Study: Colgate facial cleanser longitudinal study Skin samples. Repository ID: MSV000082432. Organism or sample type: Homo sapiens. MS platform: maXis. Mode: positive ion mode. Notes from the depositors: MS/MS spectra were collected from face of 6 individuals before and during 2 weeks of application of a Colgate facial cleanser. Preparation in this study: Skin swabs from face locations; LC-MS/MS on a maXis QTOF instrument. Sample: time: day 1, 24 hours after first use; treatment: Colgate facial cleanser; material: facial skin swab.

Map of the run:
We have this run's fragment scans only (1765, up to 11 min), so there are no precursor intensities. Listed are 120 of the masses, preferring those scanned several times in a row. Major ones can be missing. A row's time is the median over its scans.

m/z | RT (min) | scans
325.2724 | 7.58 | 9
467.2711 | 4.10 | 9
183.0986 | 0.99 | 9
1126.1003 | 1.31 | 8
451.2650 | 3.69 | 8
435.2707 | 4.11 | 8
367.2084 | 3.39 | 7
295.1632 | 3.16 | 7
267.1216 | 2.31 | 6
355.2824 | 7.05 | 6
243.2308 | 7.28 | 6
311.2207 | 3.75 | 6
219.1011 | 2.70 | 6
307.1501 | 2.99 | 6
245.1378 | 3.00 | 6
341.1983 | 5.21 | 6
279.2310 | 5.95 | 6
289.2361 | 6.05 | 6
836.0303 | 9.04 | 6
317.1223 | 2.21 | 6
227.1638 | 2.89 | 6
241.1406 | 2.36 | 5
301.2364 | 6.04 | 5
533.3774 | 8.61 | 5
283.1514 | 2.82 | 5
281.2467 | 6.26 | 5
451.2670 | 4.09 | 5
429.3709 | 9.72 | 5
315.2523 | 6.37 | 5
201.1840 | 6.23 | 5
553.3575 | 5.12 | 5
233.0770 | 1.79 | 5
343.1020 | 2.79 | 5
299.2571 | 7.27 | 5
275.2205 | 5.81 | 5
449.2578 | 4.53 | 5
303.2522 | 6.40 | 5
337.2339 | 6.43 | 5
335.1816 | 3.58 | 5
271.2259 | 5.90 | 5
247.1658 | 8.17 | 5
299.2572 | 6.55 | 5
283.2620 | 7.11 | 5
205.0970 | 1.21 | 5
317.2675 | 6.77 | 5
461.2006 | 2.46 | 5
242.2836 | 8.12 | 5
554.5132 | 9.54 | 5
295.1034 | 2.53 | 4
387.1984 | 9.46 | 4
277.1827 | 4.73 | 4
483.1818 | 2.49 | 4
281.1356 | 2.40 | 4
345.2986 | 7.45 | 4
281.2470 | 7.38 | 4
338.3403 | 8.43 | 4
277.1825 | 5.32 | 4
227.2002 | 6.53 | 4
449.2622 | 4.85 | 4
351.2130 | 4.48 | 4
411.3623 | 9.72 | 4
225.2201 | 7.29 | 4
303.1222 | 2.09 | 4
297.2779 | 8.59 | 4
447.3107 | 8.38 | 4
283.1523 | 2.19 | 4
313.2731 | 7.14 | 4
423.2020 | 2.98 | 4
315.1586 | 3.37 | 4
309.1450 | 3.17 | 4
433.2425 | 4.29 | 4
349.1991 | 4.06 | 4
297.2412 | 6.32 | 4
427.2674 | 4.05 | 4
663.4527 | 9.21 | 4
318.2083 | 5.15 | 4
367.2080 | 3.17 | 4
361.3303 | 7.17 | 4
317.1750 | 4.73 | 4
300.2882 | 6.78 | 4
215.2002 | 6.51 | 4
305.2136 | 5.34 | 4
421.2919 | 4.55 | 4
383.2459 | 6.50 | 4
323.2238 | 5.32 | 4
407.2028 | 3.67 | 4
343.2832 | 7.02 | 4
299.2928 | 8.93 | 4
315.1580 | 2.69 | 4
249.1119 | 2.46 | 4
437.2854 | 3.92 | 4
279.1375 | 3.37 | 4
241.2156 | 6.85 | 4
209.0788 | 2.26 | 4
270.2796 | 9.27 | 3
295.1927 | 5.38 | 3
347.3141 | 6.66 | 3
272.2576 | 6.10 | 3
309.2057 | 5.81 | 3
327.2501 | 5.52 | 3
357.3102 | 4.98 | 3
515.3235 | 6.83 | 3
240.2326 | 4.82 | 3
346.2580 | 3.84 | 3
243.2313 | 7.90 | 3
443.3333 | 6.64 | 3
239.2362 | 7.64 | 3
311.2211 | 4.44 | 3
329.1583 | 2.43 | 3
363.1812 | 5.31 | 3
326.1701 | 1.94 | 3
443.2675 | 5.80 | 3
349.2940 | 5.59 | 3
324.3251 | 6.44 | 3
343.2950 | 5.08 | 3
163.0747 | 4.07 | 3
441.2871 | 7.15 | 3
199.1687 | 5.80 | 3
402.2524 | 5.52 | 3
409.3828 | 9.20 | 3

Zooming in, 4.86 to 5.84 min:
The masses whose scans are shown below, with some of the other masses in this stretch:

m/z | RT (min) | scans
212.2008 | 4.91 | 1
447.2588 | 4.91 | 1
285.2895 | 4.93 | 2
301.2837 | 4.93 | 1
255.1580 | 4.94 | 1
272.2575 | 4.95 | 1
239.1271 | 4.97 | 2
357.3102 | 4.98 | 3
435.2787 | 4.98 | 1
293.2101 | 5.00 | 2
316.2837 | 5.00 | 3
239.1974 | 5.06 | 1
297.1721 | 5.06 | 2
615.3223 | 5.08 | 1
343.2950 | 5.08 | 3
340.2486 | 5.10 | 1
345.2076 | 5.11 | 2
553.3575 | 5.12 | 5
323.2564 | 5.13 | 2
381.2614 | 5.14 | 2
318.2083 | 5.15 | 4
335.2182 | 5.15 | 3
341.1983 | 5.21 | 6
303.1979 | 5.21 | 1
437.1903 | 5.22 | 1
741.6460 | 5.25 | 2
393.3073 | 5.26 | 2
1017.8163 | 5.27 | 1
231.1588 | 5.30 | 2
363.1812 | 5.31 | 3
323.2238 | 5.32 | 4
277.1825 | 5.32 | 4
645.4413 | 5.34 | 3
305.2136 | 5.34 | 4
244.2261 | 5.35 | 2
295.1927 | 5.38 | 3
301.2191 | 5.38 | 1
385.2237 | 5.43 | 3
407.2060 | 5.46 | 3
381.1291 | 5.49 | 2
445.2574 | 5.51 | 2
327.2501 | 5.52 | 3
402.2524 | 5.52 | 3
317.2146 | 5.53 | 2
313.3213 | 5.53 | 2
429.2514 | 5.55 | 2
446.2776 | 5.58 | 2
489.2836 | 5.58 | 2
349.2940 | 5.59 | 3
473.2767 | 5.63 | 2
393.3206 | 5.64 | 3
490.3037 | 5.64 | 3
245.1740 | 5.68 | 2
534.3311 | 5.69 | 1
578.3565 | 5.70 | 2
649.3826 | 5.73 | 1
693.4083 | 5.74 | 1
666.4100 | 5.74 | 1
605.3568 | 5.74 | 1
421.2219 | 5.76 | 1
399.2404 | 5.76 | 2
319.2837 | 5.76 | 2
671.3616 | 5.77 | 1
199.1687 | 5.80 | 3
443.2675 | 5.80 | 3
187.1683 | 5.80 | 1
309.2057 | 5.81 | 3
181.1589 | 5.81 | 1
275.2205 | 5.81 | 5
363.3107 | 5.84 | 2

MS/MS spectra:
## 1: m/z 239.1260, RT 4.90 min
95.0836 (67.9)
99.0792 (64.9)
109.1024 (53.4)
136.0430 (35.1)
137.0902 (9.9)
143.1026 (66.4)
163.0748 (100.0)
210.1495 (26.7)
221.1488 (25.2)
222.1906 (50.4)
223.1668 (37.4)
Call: Tentative composition C11H20NaO4+. This scan alone may not settle the call.

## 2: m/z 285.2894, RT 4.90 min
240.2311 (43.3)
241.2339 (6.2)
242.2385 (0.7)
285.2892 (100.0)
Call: [M+H]+ of C17H36N2O; probably N-[3-(Dimethylamino)propyl]dodecanamide, CCCCCCCCCCCC(=O)NCCCN(C)C or a near isomer. Confidence 0.90. Class: Fatty Acyls.
Peaks:
  240.2311 = C15H30NO+ (C2H7N lost)
  285.2892 = precursor

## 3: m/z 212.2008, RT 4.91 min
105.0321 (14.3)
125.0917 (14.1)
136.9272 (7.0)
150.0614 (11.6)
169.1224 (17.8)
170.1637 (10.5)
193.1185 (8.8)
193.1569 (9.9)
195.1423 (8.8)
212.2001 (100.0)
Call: Tentative composition C13H26NO+.

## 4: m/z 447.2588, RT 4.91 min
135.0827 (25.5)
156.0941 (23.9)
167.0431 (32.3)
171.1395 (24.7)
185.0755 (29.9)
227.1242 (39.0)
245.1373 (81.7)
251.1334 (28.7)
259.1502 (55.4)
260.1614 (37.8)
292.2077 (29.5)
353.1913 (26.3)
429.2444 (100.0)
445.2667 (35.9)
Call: Tentative composition C22H39O9+. The call may need more than this one scan. Much of the strong signal is not assigned to this ion.

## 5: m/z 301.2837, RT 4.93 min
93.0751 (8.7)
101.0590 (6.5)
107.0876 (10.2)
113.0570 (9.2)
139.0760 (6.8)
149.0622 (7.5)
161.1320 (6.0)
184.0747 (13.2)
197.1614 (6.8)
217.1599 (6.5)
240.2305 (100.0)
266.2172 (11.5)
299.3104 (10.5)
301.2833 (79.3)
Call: Tentative composition C17H37N2O2+. Confidence 0.53.
Peaks:
  101.0590 = C5H9O2+
  139.0760 = C8H11O2+
  161.1320 = C12H17+
  240.2305 = C15H30NO+ (C2H7NO lost)
  301.2833 = precursor
Possible structures for C17H36N2O2 [M+H]+ (probability):
  lauramidopropyl dimethylamine oxide, CCCCCCCCCCCC(=O)NCCC[N+](C)(C)[O-] (0.46)
  none of these (0.54)

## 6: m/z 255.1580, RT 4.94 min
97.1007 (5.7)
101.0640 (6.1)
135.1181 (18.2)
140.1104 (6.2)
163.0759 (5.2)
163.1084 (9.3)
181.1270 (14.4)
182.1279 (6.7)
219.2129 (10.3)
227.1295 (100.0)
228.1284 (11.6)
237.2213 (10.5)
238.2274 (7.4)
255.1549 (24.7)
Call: Tentative composition C12H24NaO4+. This scan alone may not settle the call. Much of the strong signal is not assigned to this ion.

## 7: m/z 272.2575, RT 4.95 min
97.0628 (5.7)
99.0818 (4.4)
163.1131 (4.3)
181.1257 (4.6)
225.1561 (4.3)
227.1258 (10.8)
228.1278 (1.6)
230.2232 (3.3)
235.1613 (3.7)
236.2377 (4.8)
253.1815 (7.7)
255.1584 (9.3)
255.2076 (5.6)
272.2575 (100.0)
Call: C16H34NO2+; most likely C16H33NO2 as [M+H]+. No structure assigned.

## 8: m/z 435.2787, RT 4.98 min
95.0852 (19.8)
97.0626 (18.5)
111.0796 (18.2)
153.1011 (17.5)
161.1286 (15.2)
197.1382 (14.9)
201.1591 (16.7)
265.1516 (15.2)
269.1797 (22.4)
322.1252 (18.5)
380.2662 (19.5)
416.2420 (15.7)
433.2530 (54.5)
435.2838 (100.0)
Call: By mass alone: 95.0852 C7H11+.

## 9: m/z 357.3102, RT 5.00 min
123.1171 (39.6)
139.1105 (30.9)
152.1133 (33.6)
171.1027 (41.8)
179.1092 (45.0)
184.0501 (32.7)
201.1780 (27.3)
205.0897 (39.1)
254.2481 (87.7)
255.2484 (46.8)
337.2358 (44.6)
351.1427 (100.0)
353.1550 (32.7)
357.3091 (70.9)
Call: Tentative composition C20H41N2O3+. This scan alone may not settle the call. Much of the strong signal is not assigned to this ion.

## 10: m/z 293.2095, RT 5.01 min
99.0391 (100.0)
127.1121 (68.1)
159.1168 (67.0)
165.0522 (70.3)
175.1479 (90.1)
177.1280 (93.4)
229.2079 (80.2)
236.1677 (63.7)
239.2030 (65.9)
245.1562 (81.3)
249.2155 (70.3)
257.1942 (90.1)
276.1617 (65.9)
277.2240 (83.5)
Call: Tentative composition C18H29O3+. This scan alone may not settle the call. Much of the strong signal is not assigned to this ion.

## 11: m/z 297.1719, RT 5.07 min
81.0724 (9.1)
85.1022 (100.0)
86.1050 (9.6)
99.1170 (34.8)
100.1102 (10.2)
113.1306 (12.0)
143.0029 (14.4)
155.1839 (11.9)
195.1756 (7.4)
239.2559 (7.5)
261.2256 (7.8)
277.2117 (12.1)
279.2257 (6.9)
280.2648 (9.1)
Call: By mass alone: 99.1170 C7H15+, 85.1022 C6H13+.

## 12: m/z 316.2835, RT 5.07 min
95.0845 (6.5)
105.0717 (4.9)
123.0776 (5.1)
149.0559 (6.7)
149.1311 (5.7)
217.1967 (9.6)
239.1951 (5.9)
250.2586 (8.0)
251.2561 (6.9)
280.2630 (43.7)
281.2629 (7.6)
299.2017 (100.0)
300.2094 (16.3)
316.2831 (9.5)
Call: Tentative composition C18H38NO3+. Much of the strong signal is not assigned to this ion.

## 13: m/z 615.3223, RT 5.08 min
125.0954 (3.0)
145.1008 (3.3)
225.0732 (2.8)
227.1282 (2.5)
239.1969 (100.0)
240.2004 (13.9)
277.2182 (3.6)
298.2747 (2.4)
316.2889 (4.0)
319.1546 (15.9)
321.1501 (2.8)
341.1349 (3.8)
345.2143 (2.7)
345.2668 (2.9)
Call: Tentative composition C26H56NaO10S2+. Confidence 0.79. Class: Organic sulfuric acids and derivatives.
Peaks:
  239.1969 = C13H28NaO2+
Possible structures for C13H28O5S [2M+Na]+ (probability):
  13-hydroxytridecyl hydrogen sulfate, O=S(=O)(O)OCCCCCCCCCCCCCO (0.08)
  CCCCCCCCCCOCCCOS(=O)(=O)O (in silico) (0.03)
  none of these (0.89)

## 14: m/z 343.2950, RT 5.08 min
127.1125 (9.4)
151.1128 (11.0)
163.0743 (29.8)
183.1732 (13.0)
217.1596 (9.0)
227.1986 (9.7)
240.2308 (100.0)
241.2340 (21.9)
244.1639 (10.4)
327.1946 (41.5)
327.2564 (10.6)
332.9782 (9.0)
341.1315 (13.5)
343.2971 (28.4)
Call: Tentative composition C19H39N2O3+. Confidence 0.90. Class: Carboxylic acids and derivatives.
Peaks:
  127.1125 = C8H15O+
  151.1128 = C10H15O+
  163.0743 = C10H11O2+
  183.1732 = C12H23O+ (C7H16N2O2 lost)
  227.1986 = C14H27O2+ (C5H12N2O lost)
  240.2308 = C15H30NO+ (C4H9NO2 lost)
  343.2971 = precursor

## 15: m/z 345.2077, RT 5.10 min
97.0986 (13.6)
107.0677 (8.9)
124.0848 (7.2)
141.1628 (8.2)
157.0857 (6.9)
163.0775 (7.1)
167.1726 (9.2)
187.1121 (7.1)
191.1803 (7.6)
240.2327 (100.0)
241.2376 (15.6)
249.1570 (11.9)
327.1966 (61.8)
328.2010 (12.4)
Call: Tentative composition C21H29O4+. This scan alone may not settle the call. Much of the strong signal is not assigned to this ion.

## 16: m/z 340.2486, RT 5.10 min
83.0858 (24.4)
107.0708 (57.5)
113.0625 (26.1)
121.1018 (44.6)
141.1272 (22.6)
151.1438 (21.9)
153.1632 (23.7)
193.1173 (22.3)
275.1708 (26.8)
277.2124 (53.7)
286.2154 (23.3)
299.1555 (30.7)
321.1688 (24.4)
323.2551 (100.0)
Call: Tentative composition C19H34NO4+. This scan alone may not settle the call. Much of the strong signal is not assigned to this ion.

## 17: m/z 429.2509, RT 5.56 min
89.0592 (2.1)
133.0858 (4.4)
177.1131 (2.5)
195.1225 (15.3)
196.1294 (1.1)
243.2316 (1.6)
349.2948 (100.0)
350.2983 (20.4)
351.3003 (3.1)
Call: Tentatively CCCCCCCCCCCOCCOCCOCCOCCOS(=O)(=O)O or a related isomer (C19H40O8S, [M+H]+). Confidence 0.54. Class: Organic sulfuric acids and derivatives.
Peaks:
  133.0858 = C6H13O3+
  195.1225 = C8H19O5+
  349.2948 = C19H41O5+ (SO3 lost)

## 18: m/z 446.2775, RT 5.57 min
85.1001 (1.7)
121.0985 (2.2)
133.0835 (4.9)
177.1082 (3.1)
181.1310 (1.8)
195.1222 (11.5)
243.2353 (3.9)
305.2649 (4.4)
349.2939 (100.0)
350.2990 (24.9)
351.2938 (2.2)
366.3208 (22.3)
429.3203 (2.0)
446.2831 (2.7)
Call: Elutes with scan 17, and the two masses fit one molecule, C19H40O8S, as [M+H]+ there and [M+NH4]+ here. So this ion is probably C19H44NO8S+.
Peaks:
  195.1222 = C8H19O5+
  349.2939 = C19H41O5+ (H3NO3S lost)

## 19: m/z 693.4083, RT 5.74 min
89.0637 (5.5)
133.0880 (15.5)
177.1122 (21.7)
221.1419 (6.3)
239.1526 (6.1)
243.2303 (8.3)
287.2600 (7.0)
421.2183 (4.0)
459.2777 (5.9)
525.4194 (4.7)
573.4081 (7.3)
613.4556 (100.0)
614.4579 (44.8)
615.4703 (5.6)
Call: Tentative composition C31H65O14S+. Confidence 0.61.
Peaks:
  177.1122 = C8H17O4+
  243.2303 = C15H31O2+
  287.2600 = C17H35O3+
  459.2777 = C20H43O11+
  613.4556 = C31H65O11+ (SO3 lost)
Possible structures for C31H64O14S [M+H]+ (probability):
  CCCCCCCCCCCOCCOCCOCCOCCOCCOCCOCCOCCOCCOCCOS(=O)(=O)O (in silico) (0.17)
  none of these (0.83)

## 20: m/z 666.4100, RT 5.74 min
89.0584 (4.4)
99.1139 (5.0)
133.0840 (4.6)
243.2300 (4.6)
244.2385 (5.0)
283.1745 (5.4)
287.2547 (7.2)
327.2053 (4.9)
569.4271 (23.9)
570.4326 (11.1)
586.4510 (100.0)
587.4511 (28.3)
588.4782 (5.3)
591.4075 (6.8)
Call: Tentative composition C29H64NO13S+.

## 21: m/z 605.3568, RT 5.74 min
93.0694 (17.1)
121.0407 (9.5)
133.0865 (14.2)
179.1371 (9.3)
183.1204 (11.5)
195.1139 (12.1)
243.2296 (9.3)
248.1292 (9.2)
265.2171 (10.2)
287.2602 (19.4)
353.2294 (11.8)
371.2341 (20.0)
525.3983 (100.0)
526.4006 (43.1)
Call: C27H57O12S+; most likely C27H56O12S as [M+H]+. No structure assigned. Confidence 0.90. Class: Organic sulfuric acids and derivatives. This scan alone may not settle the call.
Peaks:
  93.0694 = C7H9+
  133.0865 = C6H13O3+
  183.1204 = C11H19S+
  243.2296 = C15H31O2+
  265.2171 = C17H29O2+
  525.3983 = C27H57O9+ (SO3 lost)
Possible structures for C27H56O12S [M+H]+ (probability):
  CCCCCCCCCCCOCCOCCOCCOCCOCCOCCOCCOCCOS(=O)(=O)O (in silico) (0.17)
  none of these (0.83)

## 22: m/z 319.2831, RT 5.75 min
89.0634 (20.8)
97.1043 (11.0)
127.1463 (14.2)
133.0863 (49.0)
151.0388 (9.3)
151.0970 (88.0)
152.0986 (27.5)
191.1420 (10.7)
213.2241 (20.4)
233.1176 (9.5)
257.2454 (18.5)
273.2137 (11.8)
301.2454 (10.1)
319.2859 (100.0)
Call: C18H39O4+; most likely C18H38O4 as [M+H]+. No structure assigned.

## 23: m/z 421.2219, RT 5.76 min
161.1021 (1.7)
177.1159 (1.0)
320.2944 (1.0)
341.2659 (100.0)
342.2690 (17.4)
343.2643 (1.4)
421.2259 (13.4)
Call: [M+Na]+ of C18H38O7S; probably 2-[2-(2-dodecoxyethoxy)ethoxy]ethyl hydrogen sulfate, CCCCCCCCCCCCOCCOCCOCCOS(=O)(=O)O or a near isomer. Confidence 0.73.
Peaks:
  341.2659 = C18H38NaO4+ (SO3 lost)
  421.2259 = precursor

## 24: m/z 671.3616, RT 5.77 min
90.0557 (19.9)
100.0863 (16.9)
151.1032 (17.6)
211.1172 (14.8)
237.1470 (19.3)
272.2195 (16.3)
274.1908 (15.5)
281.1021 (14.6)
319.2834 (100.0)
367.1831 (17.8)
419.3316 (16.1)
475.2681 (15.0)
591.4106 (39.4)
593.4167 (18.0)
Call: C29H60NaO13S+; most likely C29H60O13S as [M+Na]+. No structure assigned. Another ion of the same compound would help confirm this. Confidence 0.76.
Peaks:
  211.1172 = C8H19O6+
  281.1021 = C14H17O6+
  319.2834 = C18H39O4+
  419.3316 = C27H47OS+
  475.2681 = C22H44NaO7S+ (C7H16O6 lost)
  591.4106 = C29H60NaO10+ (SO3 lost)

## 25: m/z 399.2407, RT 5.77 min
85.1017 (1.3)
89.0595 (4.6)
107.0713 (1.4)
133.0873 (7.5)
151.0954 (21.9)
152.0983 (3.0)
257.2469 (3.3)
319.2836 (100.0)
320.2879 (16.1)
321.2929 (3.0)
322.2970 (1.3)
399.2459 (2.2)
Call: Comes out with scan 23, and together they fit one molecule, C18H38O7S, as [M+Na]+ there and [M+H]+ here. Tentatively 2-[2-(2-dodecoxyethoxy)ethoxy]ethyl hydrogen sulfate, CCCCCCCCCCCCOCCOCCOCCOS(=O)(=O)O or a related isomer (C18H38O7S, [M+H]+). Confidence 0.56. Class: Organic sulfuric acids and derivatives.
Peaks:
  89.0595 = C4H9O2+
  151.0954 = C6H15O4+
  319.2836 = C18H39O4+ (SO3 lost)

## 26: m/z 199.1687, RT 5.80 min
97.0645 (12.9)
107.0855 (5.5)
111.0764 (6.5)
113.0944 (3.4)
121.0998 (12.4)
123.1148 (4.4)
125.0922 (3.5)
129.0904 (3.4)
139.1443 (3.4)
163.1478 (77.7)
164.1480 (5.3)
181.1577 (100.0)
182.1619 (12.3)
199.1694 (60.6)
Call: [M+H]+ of C12H22O2; probably gamma-Dodecalactone, CCCCCCCCC1CCC(=O)O1 or a near isomer. Confidence 0.72. Class: Lactones.
Peaks:
  97.0645 = C6H9O+ (C6H14O lost)
  107.0855 = C8H11+
  121.0998 = C9H13+
  163.1478 = C12H19+ (2 H2O lost)
  181.1577 = C12H21O+ (H2O lost)
  199.1694 = precursor

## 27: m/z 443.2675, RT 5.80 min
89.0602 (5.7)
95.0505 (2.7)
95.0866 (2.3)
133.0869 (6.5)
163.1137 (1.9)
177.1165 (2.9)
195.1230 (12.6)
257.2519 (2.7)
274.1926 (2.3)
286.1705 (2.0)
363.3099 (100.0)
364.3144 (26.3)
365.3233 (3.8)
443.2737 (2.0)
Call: Tentatively CCCCCCCCCCCCOCCOCCOCCOCCOS(=O)(=O)O or a related isomer (C20H42O8S, [M+H]+). This scan alone may not settle the call. Confidence 0.53.
Peaks:
  89.0602 = C4H9O2+
  133.0869 = C6H13O3+
  195.1230 = C8H19O5+
  363.3099 = C20H43O5+ (SO3 lost)

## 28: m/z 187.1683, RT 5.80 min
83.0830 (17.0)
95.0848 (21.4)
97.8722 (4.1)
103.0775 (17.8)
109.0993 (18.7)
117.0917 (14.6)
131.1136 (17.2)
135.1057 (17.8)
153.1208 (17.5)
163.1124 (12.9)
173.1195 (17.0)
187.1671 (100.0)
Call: By mass alone: 117.0917 C6H13O2+.

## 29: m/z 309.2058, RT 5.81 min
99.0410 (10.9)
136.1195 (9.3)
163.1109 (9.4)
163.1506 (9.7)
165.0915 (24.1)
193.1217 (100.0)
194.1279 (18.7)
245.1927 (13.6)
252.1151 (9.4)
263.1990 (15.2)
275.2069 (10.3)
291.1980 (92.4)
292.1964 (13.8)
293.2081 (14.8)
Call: C18H29O4+; most likely C18H28O4 as [M+H]+. No structure assigned.

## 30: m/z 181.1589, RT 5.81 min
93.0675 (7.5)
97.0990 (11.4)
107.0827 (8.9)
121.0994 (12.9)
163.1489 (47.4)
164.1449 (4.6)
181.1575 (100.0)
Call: Appears at about the same time as scan 26, and together they fit one molecule, C12H22O2, as [M+H]+ there and [M+H-H2O]+ here. So this ion is probably C12H21O+.
Peaks:
  163.1489 = C12H19+ (H2O lost)
  181.1575 = precursor

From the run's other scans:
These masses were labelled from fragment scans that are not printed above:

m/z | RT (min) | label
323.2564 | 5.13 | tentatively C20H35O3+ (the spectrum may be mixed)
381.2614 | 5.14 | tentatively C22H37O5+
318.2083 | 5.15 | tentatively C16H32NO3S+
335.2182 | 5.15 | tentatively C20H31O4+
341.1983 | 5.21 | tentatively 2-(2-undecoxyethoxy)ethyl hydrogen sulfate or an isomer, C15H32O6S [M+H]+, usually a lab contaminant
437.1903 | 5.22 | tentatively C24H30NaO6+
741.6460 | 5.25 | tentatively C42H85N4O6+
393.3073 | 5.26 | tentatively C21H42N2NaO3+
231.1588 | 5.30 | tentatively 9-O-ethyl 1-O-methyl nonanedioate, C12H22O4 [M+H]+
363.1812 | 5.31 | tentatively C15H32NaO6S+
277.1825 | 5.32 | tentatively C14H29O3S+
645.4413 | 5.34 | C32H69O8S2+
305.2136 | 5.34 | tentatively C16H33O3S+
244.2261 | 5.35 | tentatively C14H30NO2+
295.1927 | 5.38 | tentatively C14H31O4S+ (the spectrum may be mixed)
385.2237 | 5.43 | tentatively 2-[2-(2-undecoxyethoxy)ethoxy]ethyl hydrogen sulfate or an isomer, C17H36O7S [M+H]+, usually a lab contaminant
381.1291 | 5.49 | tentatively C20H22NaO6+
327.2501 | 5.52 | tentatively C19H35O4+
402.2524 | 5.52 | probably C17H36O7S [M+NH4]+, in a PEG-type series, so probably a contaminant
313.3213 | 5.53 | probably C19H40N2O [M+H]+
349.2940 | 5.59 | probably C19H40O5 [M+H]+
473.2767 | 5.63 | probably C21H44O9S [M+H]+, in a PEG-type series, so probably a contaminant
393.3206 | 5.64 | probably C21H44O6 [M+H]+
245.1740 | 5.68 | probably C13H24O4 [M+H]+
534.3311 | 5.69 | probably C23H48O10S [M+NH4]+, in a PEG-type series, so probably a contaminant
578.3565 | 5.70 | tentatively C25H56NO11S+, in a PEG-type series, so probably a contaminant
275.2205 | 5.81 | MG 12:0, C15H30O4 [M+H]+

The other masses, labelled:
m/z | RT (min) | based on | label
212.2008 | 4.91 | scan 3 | tentatively C13H26NO+
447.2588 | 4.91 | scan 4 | tentatively C22H39O9+ (the spectrum may be mixed)
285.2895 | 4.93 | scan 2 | likely N-[3-(Dimethylamino)propyl]dodecanamide or an isomer, C17H36N2O [M+H]+, usually a lab contaminant
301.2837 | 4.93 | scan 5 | tentatively C17H37N2O2+
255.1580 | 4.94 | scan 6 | tentatively C12H24NaO4+ (the spectrum may be mixed)
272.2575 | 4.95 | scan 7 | probably C16H33NO2 [M+H]+
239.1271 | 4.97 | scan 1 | tentatively C11H20NaO4+
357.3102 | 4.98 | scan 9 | tentatively C20H41N2O3+ (the spectrum may be mixed)
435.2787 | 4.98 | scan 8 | unassigned
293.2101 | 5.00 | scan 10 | tentatively C18H29O3+ (the spectrum may be mixed)
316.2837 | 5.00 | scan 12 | tentatively C18H38NO3+ (the spectrum may be mixed)
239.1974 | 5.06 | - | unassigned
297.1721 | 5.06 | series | probably an ethoxylated polymer, in a series with steps of C2H4O
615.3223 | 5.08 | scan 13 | tentatively C26H56NaO10S2+
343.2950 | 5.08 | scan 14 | tentatively C19H39N2O3+
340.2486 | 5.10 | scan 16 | tentatively C19H34NO4+ (the spectrum may be mixed)
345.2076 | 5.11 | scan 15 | tentatively C21H29O4+ (the spectrum may be mixed)
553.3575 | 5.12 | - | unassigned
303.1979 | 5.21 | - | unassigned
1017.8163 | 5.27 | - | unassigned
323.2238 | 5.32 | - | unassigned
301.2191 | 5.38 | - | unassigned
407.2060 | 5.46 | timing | probably [M+Na]+ of the molecule that gives 385.2237 (C17H36O7S), usually a lab contaminant
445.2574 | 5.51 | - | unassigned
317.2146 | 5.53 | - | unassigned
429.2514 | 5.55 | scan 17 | tentatively CCCCCCCCCCCOCCOCCOCCOCCOS(=O)(=O)O or an isomer, C19H40O8S [M+H]+, usually a lab contaminant
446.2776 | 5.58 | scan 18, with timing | probably [M+NH4]+ of the molecule that gives 429.2514 (tentatively CCCCCCCCCCCOCCOCCOCCOCCOS(=O)(=O)O or an isomer), usually a lab contaminant
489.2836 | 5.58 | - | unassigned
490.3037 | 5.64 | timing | probably [M+NH4]+ of the molecule that gives 473.2767 (C21H44O9S), in a PEG-type series, so probably a contaminant
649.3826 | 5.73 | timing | probably [M+H]+ of the molecule that gives 671.3616 (C29H60O13S)
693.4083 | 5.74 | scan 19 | tentatively C31H65O14S+
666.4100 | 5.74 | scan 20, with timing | probably [M+NH4]+ of the molecule that gives 671.3616 (C29H60O13S)
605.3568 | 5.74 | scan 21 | probably C27H56O12S [M+H]+
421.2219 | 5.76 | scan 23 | likely 2-[2-(2-dodecoxyethoxy)ethoxy]ethyl hydrogen sulfate or an isomer, C18H38O7S [M+Na]+, usually a lab contaminant
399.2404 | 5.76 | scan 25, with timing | probably [M+H]+ of the molecule that gives 421.2219 (C18H38O7S), usually a lab contaminant
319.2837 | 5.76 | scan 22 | probably C18H38O4 [M+H]+
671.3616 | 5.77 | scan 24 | probably C29H60O13S [M+Na]+
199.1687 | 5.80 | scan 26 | likely gamma-Dodecalactone or an isomer, C12H22O2 [M+H]+
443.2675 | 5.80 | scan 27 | tentatively CCCCCCCCCCCCOCCOCCOCCOCCOS(=O)(=O)O or an isomer, C20H42O8S [M+H]+, usually a lab contaminant
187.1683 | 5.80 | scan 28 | unassigned
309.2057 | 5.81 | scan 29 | probably C18H28O4 [M+H]+
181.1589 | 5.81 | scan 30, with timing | probably [M+H-H2O]+ of the molecule that gives 199.1687 (likely gamma-Dodecalactone or an isomer)
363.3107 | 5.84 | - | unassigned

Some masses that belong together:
- At 5.43 min, 2 masses probably come from one molecule, tentatively 2-[2-(2-undecoxyethoxy)ethoxy]ethyl hydrogen sulfate or an isomer (C17H36O7S), usually a lab contaminant: 385.2237 [M+H]+ and 407.2060 [M+Na]+.
- At 5.55 min, 2 masses probably come from one molecule, tentatively CCCCCCCCCCCOCCOCCOCCOCCOS(=O)(=O)O or an isomer (C19H40O8S), usually a lab contaminant: 429.2514 [M+H]+ and 446.2776 [M+NH4]+.
- At 5.63 min, 2 masses probably come from one molecule, C21H44O9S, in a PEG-type series, so probably a contaminant: 473.2767 [M+H]+ and 490.3037 [M+NH4]+.
- At 5.76 min, 2 masses probably come from one molecule, likely 2-[2-(2-dodecoxyethoxy)ethoxy]ethyl hydrogen sulfate or an isomer (C18H38O7S), usually a lab contaminant: 421.2219 [M+Na]+ and 399.2404 [M+H]+.
- At 5.77 min, 3 masses probably come from one molecule, C29H60O13S: 671.3616 [M+Na]+, 649.3826 [M+H]+ and 666.4100 [M+NH4]+.
- At 5.80 min, 2 masses probably come from one molecule, likely gamma-Dodecalactone or an isomer (C12H22O2): 199.1687 [M+H]+ and 181.1589 [M+H-H2O]+.